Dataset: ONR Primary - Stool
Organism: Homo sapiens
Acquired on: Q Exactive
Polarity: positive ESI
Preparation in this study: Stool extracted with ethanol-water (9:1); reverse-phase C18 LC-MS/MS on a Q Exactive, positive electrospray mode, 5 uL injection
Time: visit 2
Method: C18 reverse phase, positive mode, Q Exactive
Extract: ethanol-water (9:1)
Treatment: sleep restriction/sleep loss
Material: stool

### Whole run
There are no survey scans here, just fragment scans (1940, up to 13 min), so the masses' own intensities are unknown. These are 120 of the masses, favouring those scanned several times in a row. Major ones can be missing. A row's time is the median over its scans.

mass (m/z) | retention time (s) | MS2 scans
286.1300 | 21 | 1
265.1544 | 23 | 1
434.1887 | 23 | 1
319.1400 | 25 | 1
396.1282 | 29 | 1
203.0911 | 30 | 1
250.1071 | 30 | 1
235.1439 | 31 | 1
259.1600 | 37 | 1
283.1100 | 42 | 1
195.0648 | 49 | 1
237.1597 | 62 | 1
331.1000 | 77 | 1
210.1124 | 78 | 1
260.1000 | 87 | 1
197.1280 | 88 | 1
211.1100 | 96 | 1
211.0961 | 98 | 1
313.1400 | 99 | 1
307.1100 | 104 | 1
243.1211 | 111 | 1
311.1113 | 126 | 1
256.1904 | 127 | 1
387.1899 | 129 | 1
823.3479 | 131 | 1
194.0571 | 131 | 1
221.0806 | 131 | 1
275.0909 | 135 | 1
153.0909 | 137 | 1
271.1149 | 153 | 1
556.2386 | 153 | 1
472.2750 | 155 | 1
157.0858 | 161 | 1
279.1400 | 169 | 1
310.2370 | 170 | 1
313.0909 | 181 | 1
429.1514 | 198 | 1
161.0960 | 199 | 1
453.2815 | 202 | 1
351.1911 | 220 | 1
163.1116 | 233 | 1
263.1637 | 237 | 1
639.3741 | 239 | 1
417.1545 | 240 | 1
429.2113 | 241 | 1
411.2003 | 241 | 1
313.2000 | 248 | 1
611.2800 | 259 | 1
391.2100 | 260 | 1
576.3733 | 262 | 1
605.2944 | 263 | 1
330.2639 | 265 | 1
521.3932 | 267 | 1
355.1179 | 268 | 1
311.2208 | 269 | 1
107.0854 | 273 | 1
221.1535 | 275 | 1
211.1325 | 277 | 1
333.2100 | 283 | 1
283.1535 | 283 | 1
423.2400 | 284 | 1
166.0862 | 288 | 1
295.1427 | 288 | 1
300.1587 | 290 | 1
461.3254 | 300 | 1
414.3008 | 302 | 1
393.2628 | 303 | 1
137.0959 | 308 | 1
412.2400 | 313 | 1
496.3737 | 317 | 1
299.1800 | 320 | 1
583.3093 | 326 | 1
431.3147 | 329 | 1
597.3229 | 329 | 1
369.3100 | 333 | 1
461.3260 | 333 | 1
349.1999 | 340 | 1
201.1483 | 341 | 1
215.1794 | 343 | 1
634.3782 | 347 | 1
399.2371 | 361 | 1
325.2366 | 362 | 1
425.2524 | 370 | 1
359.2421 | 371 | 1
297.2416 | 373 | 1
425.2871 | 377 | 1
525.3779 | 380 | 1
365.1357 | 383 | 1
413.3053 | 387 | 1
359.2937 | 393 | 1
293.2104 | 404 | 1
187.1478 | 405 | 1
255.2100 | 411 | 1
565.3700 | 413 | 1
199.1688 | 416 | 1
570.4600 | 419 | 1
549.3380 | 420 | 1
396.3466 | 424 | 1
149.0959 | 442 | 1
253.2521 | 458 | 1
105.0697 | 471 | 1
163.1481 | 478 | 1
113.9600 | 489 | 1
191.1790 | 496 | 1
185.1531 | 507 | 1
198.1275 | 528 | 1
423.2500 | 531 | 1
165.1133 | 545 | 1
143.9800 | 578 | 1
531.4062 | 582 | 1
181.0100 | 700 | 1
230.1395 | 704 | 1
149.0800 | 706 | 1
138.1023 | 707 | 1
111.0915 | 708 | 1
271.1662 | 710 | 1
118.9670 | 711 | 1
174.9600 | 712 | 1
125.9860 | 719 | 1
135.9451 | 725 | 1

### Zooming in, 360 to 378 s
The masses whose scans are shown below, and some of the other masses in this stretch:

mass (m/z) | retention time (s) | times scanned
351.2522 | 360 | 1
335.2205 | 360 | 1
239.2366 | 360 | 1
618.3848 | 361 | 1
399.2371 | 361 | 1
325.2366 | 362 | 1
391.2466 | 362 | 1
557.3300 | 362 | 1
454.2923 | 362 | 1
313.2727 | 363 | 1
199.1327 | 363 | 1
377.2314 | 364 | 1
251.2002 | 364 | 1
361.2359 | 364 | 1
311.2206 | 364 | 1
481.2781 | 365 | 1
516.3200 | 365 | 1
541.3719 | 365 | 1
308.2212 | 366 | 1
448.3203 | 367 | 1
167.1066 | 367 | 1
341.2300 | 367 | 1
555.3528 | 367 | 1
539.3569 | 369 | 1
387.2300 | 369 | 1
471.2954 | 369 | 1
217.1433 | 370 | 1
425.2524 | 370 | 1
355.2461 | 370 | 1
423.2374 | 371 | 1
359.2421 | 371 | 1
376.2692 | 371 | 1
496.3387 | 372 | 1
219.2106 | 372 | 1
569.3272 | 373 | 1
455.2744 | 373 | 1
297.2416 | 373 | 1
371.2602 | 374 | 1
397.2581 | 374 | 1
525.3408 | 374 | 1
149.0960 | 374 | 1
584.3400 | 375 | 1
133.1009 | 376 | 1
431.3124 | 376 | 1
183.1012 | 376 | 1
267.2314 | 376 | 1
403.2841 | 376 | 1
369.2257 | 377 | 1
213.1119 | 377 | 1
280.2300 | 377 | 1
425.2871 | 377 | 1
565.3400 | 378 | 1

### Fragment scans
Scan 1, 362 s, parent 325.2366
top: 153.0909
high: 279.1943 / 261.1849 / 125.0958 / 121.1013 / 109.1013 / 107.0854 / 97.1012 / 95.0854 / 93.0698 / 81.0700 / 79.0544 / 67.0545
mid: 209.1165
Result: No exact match. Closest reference: FA 18:2;O ([M+H]+ 297.2424), shifted by +27.9949 (+CO). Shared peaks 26, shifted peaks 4. Formula C19H32O4, [M+H]+. The scaffold is a hypothesis.
Assigned peaks: 153.0909 C9H13O2+; 125.0958 C8H13O+; 109.1013 C8H13+; 107.0854 C8H11+; 97.1012 C7H13+; 95.0854 C7H11+; 93.0698 C7H9+; 81.0700 C6H9+; 79.0544 C6H7+; 67.0545 C5H7+

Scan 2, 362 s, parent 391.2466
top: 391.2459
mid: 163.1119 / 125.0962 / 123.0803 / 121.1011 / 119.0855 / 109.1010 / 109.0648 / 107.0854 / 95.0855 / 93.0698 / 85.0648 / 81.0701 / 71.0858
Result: Best ion formula, uncertain: C23H35O5+.
Assigned peaks: 391.2459 C23H35O5+ (precursor); 163.1119 C11H15O+; 125.0962 C8H13O+; 123.0803 C8H11O+; 119.0855 C9H11+; 109.1010 C8H13+; 109.0648 C7H9O+; 107.0854 C8H11+; 95.0855 C7H11+; 93.0698 C7H9+; 85.0648 C5H9O+; 81.0701 C6H9+; 71.0858 C5H11+

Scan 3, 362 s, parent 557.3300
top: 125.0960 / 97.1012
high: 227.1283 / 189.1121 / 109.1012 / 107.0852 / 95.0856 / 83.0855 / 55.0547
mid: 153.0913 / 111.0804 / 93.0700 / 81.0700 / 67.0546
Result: Formula candidates: C29H49O10+ 0.47. Low-mass fragments fit 153.0913 C9H13O2+, 125.0960 C8H13O+, 111.0804 C7H11O+, 109.1012 C8H13+, 107.0852 C8H11+, 97.1012 C7H13+, 95.0856 C7H11+, 93.0700 C7H9+, 83.0855 C6H11+, 81.0700 C6H9+, 67.0546 C5H7+, 55.0547 C4H7+.

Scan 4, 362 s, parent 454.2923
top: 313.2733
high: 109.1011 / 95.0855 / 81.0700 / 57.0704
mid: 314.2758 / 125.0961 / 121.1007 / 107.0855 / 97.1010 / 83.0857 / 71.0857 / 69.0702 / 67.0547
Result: Fragments are those of a lysophosphatidylethanolamine. Mass fits LPE 16:0, C21H44NO7P, as [M+H]+.
Assigned peaks: 313.2733 C19H37O3+; 125.0961 C8H13O+; 109.1011 C8H13+; 107.0855 C8H11+; 97.1010 C7H13+; 95.0855 C7H11+; 83.0857 C6H11+; 81.0700 C6H9+; 71.0857 C5H11+; 69.0702 C5H9+; 67.0547 C5H7+; 57.0704 C4H9+

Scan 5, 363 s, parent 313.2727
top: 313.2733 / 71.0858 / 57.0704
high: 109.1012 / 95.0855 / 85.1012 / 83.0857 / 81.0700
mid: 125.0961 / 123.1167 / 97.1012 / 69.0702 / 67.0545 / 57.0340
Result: Ion formula C19H37O3+; adduct and structure open. Likely class: Glycerolipids. Possibly formed in the source.
Assigned peaks: 313.2733 C19H37O3+ (precursor); 125.0961 C8H13O+; 123.1167 C9H15+; 109.1012 C8H13+; 97.1012 C7H13+; 95.0855 C7H11+; 85.1012 C6H13+; 83.0857 C6H11+; 81.0700 C6H9+; 71.0858 C5H11+; 69.0702 C5H9+; 67.0545 C5H7+; 57.0704 C4H9+; 57.0340 C3H5O+

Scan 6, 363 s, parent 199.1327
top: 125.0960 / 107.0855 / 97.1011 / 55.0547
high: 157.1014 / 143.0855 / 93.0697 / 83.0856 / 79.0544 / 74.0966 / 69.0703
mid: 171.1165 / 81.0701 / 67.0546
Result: Ion formula C11H19O3+; adduct and structure open.
Possible structures for C11H20O4 [M+H-H2O]+ (probability): azelaic acid monoethyl ester, CCOC(=O)CCCCCCCC(=O)O: 0.28; other: 0.72
Assigned peaks: 125.0960 C8H13O+; 107.0855 C8H11+; 97.1011 C7H13+; 93.0697 C7H9+; 83.0856 C6H11+; 81.0701 C6H9+; 79.0544 C6H7+; 69.0703 C5H9+; 67.0546 C5H7+; 55.0547 C4H7+

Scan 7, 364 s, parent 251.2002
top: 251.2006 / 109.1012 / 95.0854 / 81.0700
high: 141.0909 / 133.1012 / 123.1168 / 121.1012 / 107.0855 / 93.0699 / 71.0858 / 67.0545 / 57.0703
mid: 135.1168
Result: Ion formula C16H27O2+; adduct and structure open. Likely class: Fatty Acyls.
Assigned peaks: 251.2006 C16H27O2+ (precursor); 141.0909 C8H13O2+; 135.1168 C10H15+; 133.1012 C10H13+; 123.1168 C9H15+; 109.1012 C8H13+; 107.0855 C8H11+; 95.0854 C7H11+; 93.0699 C7H9+; 81.0700 C6H9+; 71.0858 C5H11+; 67.0545 C5H7+; 57.0703 C4H9+

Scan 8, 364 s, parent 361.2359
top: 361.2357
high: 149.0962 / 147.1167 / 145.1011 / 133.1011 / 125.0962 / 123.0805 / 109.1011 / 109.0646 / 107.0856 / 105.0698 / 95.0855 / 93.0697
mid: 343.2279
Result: Ion formula C22H33O4+; adduct and structure open.
Assigned peaks: 361.2357 C22H33O4+ (precursor); 343.2279 C22H31O3+; 149.0962 C10H13O+; 147.1167 C11H15+; 145.1011 C11H13+; 133.1011 C10H13+; 125.0962 C8H13O+; 123.0805 C8H11O+; 109.1011 C8H13+; 109.0646 C7H9O+; 107.0856 C8H11+; 105.0698 C8H9+; 95.0855 C7H11+; 93.0697 C7H9+

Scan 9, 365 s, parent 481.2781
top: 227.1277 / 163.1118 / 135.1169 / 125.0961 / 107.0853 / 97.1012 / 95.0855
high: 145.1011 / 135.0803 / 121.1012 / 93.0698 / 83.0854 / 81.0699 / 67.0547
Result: Formula candidates: C26H41O8+ 0.74. If C26H41O8+: fragment formulas: 227.1277 C12H19O4+, 163.1118 C11H15O+, 145.1011 C11H13+, 135.1169 C10H15+, 135.0803 C9H11O+, 125.0961 C8H13O+, 107.0853 C8H11+, 97.1012 C7H13+, 95.0855 C7H11+, 93.0698 C7H9+, 83.0854 C6H11+, 81.0699 C6H9+, 67.0547 C5H7+.

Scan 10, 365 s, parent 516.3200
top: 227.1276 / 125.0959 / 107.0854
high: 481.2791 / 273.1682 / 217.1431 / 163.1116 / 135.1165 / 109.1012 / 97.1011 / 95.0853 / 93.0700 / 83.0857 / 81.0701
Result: Low-mass fragments fit 163.1116 C11H15O+, 135.1165 C10H15+, 125.0959 C8H13O+, 109.1012 C8H13+, 107.0854 C8H11+, 97.1011 C7H13+, 95.0853 C7H11+, 93.0700 C7H9+, 83.0857 C6H11+, 81.0701 C6H9+.

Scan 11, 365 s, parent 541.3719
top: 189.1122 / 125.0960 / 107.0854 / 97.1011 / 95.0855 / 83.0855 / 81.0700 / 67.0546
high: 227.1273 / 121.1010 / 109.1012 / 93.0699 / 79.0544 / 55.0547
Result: Best ion formula, uncertain: C30H53O8+.
Assigned peaks: 227.1273 C12H19O4+; 189.1122 C9H17O4+; 125.0960 C8H13O+; 109.1012 C8H13+; 107.0854 C8H11+; 97.1011 C7H13+; 95.0855 C7H11+; 93.0699 C7H9+; 83.0855 C6H11+; 81.0700 C6H9+; 79.0544 C6H7+; 67.0546 C5H7+; 55.0547 C4H7+

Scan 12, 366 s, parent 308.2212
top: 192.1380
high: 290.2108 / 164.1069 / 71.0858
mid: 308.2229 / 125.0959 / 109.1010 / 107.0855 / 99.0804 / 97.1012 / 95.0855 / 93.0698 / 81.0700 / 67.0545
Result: C18H30NO3+; most likely C18H29NO3 as [M+H]+. No structure assigned.
Assigned peaks: 308.2229 C18H30NO3+ (precursor); 290.2108 C18H28NO2+; 192.1380 C12H18NO+; 164.1069 C10H14NO+; 125.0959 C8H13O+; 109.1010 C8H13+; 107.0855 C8H11+; 99.0804 C6H11O+; 97.1012 C7H13+; 95.0855 C7H11+; 93.0698 C7H9+; 81.0700 C6H9+; 71.0858 C5H11+; 67.0545 C5H7+

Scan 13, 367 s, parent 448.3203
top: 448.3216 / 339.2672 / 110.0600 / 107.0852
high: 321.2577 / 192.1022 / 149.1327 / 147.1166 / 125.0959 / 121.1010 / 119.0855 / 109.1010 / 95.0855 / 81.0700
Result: Ion formula C30H42NO2+; adduct and structure open. Likely class: Steroids and steroid derivatives.
Assigned peaks: 448.3216 C30H42NO2+ (precursor); 339.2672 C24H35O+; 321.2577 C24H33+; 192.1022 C11H14NO2+; 149.1327 C11H17+; 147.1166 C11H15+; 125.0959 C8H13O+; 119.0855 C9H11+; 110.0600 C6H8NO+; 109.1010 C8H13+; 107.0852 C8H11+; 95.0855 C7H11+; 81.0700 C6H9+

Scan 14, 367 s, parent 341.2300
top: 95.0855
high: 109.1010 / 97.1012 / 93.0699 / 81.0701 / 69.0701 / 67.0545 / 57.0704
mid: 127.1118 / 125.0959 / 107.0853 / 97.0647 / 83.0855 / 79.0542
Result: Best ion formula, uncertain: C19H33O5+.
Assigned peaks: 127.1118 C8H15O+; 125.0959 C8H13O+; 109.1010 C8H13+; 107.0853 C8H11+; 97.1012 C7H13+; 97.0647 C6H9O+; 95.0855 C7H11+; 93.0699 C7H9+; 83.0855 C6H11+; 81.0701 C6H9+; 79.0542 C6H7+; 69.0701 C5H9+; 67.0545 C5H7+; 57.0704 C4H9+

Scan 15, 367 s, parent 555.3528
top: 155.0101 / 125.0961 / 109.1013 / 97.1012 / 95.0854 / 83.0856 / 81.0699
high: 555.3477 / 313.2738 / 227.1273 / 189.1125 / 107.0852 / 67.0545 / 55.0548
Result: Best ion formula, uncertain: C30H51O9+.
Assigned peaks: 555.3477 C30H51O9+ (precursor); 313.2738 C19H37O3+; 227.1273 C12H19O4+; 189.1125 C9H17O4+; 125.0961 C8H13O+; 109.1013 C8H13+; 107.0852 C8H11+; 97.1012 C7H13+; 95.0854 C7H11+; 83.0856 C6H11+; 81.0699 C6H9+; 67.0545 C5H7+; 55.0548 C4H7+

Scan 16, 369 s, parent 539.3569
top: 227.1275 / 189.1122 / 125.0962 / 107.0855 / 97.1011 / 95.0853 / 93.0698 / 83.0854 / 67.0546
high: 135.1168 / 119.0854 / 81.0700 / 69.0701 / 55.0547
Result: Best ion formula, uncertain: C30H51O8+.
Assigned peaks: 227.1275 C12H19O4+; 189.1122 C9H17O4+; 135.1168 C10H15+; 125.0962 C8H13O+; 119.0854 C9H11+; 107.0855 C8H11+; 97.1011 C7H13+; 95.0853 C7H11+; 93.0698 C7H9+; 83.0854 C6H11+; 81.0700 C6H9+; 69.0701 C5H9+; 67.0546 C5H7+; 55.0547 C4H7+

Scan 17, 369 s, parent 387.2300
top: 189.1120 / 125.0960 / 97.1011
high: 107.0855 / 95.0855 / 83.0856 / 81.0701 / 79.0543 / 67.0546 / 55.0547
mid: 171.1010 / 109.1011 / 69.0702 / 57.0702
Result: Formula candidates: C19H35N2O4S+ 0.16. Low-mass fragments fit 125.0960 C8H13O+, 109.1011 C8H13+, 107.0855 C8H11+, 97.1011 C7H13+, 95.0855 C7H11+, 83.0856 C6H11+, 81.0701 C6H9+, 79.0543 C6H7+, 69.0702 C5H9+, 67.0546 C5H7+, 57.0702 C4H9+, 55.0547 C4H7+.

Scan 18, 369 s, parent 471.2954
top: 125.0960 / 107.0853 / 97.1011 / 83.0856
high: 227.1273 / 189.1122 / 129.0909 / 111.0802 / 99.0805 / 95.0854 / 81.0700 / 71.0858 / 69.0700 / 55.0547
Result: Level 4: C25H42O8 | [M+H]+.
Assigned peaks: 227.1273 C12H19O4+; 189.1122 C9H17O4+; 129.0909 C7H13O2+; 125.0960 C8H13O+; 111.0802 C7H11O+; 107.0853 C8H11+; 99.0805 C6H11O+; 97.1011 C7H13+; 95.0854 C7H11+; 83.0856 C6H11+; 81.0700 C6H9+; 71.0858 C5H11+; 69.0700 C5H9+; 55.0547 C4H7+

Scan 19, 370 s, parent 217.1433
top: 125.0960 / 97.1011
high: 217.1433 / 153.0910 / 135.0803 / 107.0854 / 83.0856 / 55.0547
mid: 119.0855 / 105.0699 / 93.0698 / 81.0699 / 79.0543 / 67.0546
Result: Ion formula C11H21O4+; adduct and structure open.
Assigned peaks: 217.1433 C11H21O4+ (precursor); 153.0910 C9H13O2+; 135.0803 C9H11O+; 125.0960 C8H13O+; 119.0855 C9H11+; 107.0854 C8H11+; 105.0699 C8H9+; 97.1011 C7H13+; 93.0698 C7H9+; 83.0856 C6H11+; 81.0699 C6H9+; 79.0543 C6H7+; 67.0546 C5H7+; 55.0547 C4H7+

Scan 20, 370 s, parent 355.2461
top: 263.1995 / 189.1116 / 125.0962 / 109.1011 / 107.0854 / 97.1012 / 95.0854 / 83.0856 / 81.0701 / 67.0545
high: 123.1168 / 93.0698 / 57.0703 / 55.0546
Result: C20H35O5+; most likely C20H34O5 as [M+H]+. No structure assigned.
Assigned peaks: 263.1995 C17H27O2+; 189.1116 C9H17O4+; 125.0962 C8H13O+; 123.1168 C9H15+; 109.1011 C8H13+; 107.0854 C8H11+; 97.1012 C7H13+; 95.0854 C7H11+; 93.0698 C7H9+; 83.0856 C6H11+; 81.0701 C6H9+; 67.0545 C5H7+; 57.0703 C4H9+; 55.0546 C4H7+

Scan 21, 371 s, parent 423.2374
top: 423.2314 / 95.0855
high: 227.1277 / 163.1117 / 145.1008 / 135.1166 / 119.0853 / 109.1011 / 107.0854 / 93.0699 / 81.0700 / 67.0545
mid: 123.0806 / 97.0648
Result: Formula candidates: C23H35O7+ 0.87. Top candidate: [M+H]+ of C23H34O7. If C23H35O7+: assigned product ions: 227.1277 C12H19O4+, 163.1117 C11H15O+, 145.1008 C11H13+, 135.1166 C10H15+, 123.0806 C8H11O+, 119.0853 C9H11+, 109.1011 C8H13+, 107.0854 C8H11+, 97.0648 C6H9O+, 95.0855 C7H11+, 93.0699 C7H9+, 81.0700 C6H9+, 67.0545 C5H7+.

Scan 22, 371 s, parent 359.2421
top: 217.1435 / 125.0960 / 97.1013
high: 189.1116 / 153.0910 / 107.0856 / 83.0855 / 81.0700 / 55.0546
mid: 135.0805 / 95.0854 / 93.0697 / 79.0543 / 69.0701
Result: C19H35O6+; most likely C19H34O6 as [M+H]+. No structure assigned. Likely class: Fatty Acyls.
Possible structures for C19H34O6 [M+H]+ (probability): CCOC(=O)CCCCCCCC(=O)OCCCCCCCC(=O)O (in silico): 0.15; CCOC(=O)CCCCCCCOC(=O)CCCCCCCC(=O)O (in silico): 0.04; other: 0.81
Assigned peaks: 217.1435 C11H21O4+; 189.1116 C9H17O4+; 153.0910 C9H13O2+; 135.0805 C9H11O+; 125.0960 C8H13O+; 107.0856 C8H11+; 97.1013 C7H13+; 95.0854 C7H11+; 93.0697 C7H9+; 83.0855 C6H11+; 81.0700 C6H9+; 79.0543 C6H7+; 69.0701 C5H9+; 55.0546 C4H7+

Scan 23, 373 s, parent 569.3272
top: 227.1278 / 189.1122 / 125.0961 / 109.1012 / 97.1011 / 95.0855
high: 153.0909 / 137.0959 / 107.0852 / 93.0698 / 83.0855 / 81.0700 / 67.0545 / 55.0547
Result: Formula candidates: C25H49N2O12+ 0.34. Low-mass fragments fit 137.0959 C9H13O+, 125.0961 C8H13O+, 109.1012 C8H13+, 107.0852 C8H11+, 97.1011 C7H13+, 95.0855 C7H11+, 93.0698 C7H9+, 83.0855 C6H11+, 81.0700 C6H9+, 67.0545 C5H7+, 55.0547 C4H7+.

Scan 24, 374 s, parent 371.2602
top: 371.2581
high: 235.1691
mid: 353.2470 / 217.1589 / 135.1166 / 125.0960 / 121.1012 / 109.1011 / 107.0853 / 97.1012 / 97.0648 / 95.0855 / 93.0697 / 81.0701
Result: Formula candidates: C21H39O3S+ 0.42. Low-mass fragments fit 135.1166 C10H15+, 125.0960 C8H13O+, 109.1011 C8H13+, 107.0853 C8H11+, 97.1012 C7H13+, 97.0648 C6H9O+, 95.0855 C7H11+, 93.0697 C7H9+, 81.0701 C6H9+.

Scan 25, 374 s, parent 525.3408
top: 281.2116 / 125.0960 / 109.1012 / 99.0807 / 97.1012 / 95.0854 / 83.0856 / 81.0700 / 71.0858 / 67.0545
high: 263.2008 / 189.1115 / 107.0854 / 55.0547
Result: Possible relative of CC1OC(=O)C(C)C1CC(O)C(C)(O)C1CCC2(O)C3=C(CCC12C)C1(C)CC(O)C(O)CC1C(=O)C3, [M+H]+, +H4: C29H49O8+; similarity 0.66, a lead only. Formula candidates: C29H49O8+ 0.80. If C29H49O8+: fragments: 281.2116 C17H29O3+, 263.2008 C17H27O2+, 189.1115 C9H17O4+, 125.0960 C8H13O+, 109.1012 C8H13+, 107.0854 C8H11+, 99.0807 C6H11O+, 97.1012 C7H13+, 95.0854 C7H11+, 83.0856 C6H11+, 81.0700 C6H9+, 71.0858 C5H11+, 67.0545 C5H7+, 55.0547 C4H7+.

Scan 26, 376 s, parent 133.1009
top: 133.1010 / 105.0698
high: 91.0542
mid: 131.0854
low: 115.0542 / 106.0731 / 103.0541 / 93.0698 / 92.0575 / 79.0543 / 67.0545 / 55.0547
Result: Ion formula C10H13+; adduct and structure open.
Assigned peaks: 133.1010 C10H13+ (precursor); 105.0698 C8H9+; 91.0542 C7H7+; 79.0543 C6H7+

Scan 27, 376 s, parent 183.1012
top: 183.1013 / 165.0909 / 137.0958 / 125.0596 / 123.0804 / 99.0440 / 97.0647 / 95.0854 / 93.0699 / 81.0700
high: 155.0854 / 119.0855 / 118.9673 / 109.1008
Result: Ion formula C10H15O3+; adduct and structure open.
Assigned peaks: 183.1013 C10H15O3+ (precursor); 165.0909 C10H13O2+; 137.0958 C9H13O+; 125.0596 C7H9O2+; 123.0804 C8H11O+; 119.0855 C9H11+; 109.1008 C8H13+; 99.0440 C5H7O2+; 97.0647 C6H9O+; 95.0854 C7H11+; 93.0699 C7H9+; 81.0700 C6H9+

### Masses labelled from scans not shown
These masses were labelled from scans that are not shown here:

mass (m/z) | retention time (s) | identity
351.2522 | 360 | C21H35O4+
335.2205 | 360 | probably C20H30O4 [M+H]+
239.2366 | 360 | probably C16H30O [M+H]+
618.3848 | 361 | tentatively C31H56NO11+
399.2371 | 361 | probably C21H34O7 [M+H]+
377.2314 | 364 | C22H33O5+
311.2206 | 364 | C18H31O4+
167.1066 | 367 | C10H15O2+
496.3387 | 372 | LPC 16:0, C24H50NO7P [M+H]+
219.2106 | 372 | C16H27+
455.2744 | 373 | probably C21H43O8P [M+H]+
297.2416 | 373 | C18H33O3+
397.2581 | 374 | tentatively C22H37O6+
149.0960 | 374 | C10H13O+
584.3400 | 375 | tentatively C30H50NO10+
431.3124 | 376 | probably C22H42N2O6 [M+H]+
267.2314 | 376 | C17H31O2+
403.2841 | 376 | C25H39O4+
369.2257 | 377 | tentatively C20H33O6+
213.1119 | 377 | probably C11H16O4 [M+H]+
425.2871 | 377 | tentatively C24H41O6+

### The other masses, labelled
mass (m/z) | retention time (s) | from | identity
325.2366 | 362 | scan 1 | probably C19H32O4 [M+H]+
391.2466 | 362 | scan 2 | tentatively C23H35O5+
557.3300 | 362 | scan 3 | unassigned
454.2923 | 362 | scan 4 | LPE 16:0, C21H44NO7P [M+H]+
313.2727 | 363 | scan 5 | C19H37O3+
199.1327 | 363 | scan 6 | C11H19O3+
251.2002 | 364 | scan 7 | C16H27O2+
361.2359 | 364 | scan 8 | C22H33O4+
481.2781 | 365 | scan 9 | unassigned
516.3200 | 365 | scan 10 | unassigned
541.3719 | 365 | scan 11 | tentatively C30H53O8+
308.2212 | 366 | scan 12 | probably C18H29NO3 [M+H]+
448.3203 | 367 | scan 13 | C30H42NO2+
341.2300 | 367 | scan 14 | tentatively C19H33O5+
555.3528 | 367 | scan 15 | tentatively C30H51O9+
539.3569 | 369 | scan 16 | tentatively C30H51O8+
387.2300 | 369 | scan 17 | unassigned
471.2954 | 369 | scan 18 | probably C25H42O8 [M+H]+
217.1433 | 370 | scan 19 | C11H21O4+
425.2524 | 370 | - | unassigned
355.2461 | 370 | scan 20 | probably C20H34O5 [M+H]+
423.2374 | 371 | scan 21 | unassigned
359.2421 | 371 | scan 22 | probably C19H34O6 [M+H]+
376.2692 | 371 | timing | probably [M+NH4]+ of the molecule that gives 359.2421 (C19H34O6)
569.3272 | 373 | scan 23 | unassigned
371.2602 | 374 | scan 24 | unassigned
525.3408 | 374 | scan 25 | unassigned
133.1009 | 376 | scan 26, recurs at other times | C10H13+ (perhaps background, or a peak's tail)
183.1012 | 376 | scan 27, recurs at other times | C10H15O3+ (perhaps background, or a peak's tail)
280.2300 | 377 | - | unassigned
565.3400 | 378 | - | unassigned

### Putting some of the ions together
- At 371 s, 2 masses probably come from one molecule, C19H34O6: 359.2421 [M+H]+ and 376.2692 [M+NH4]+.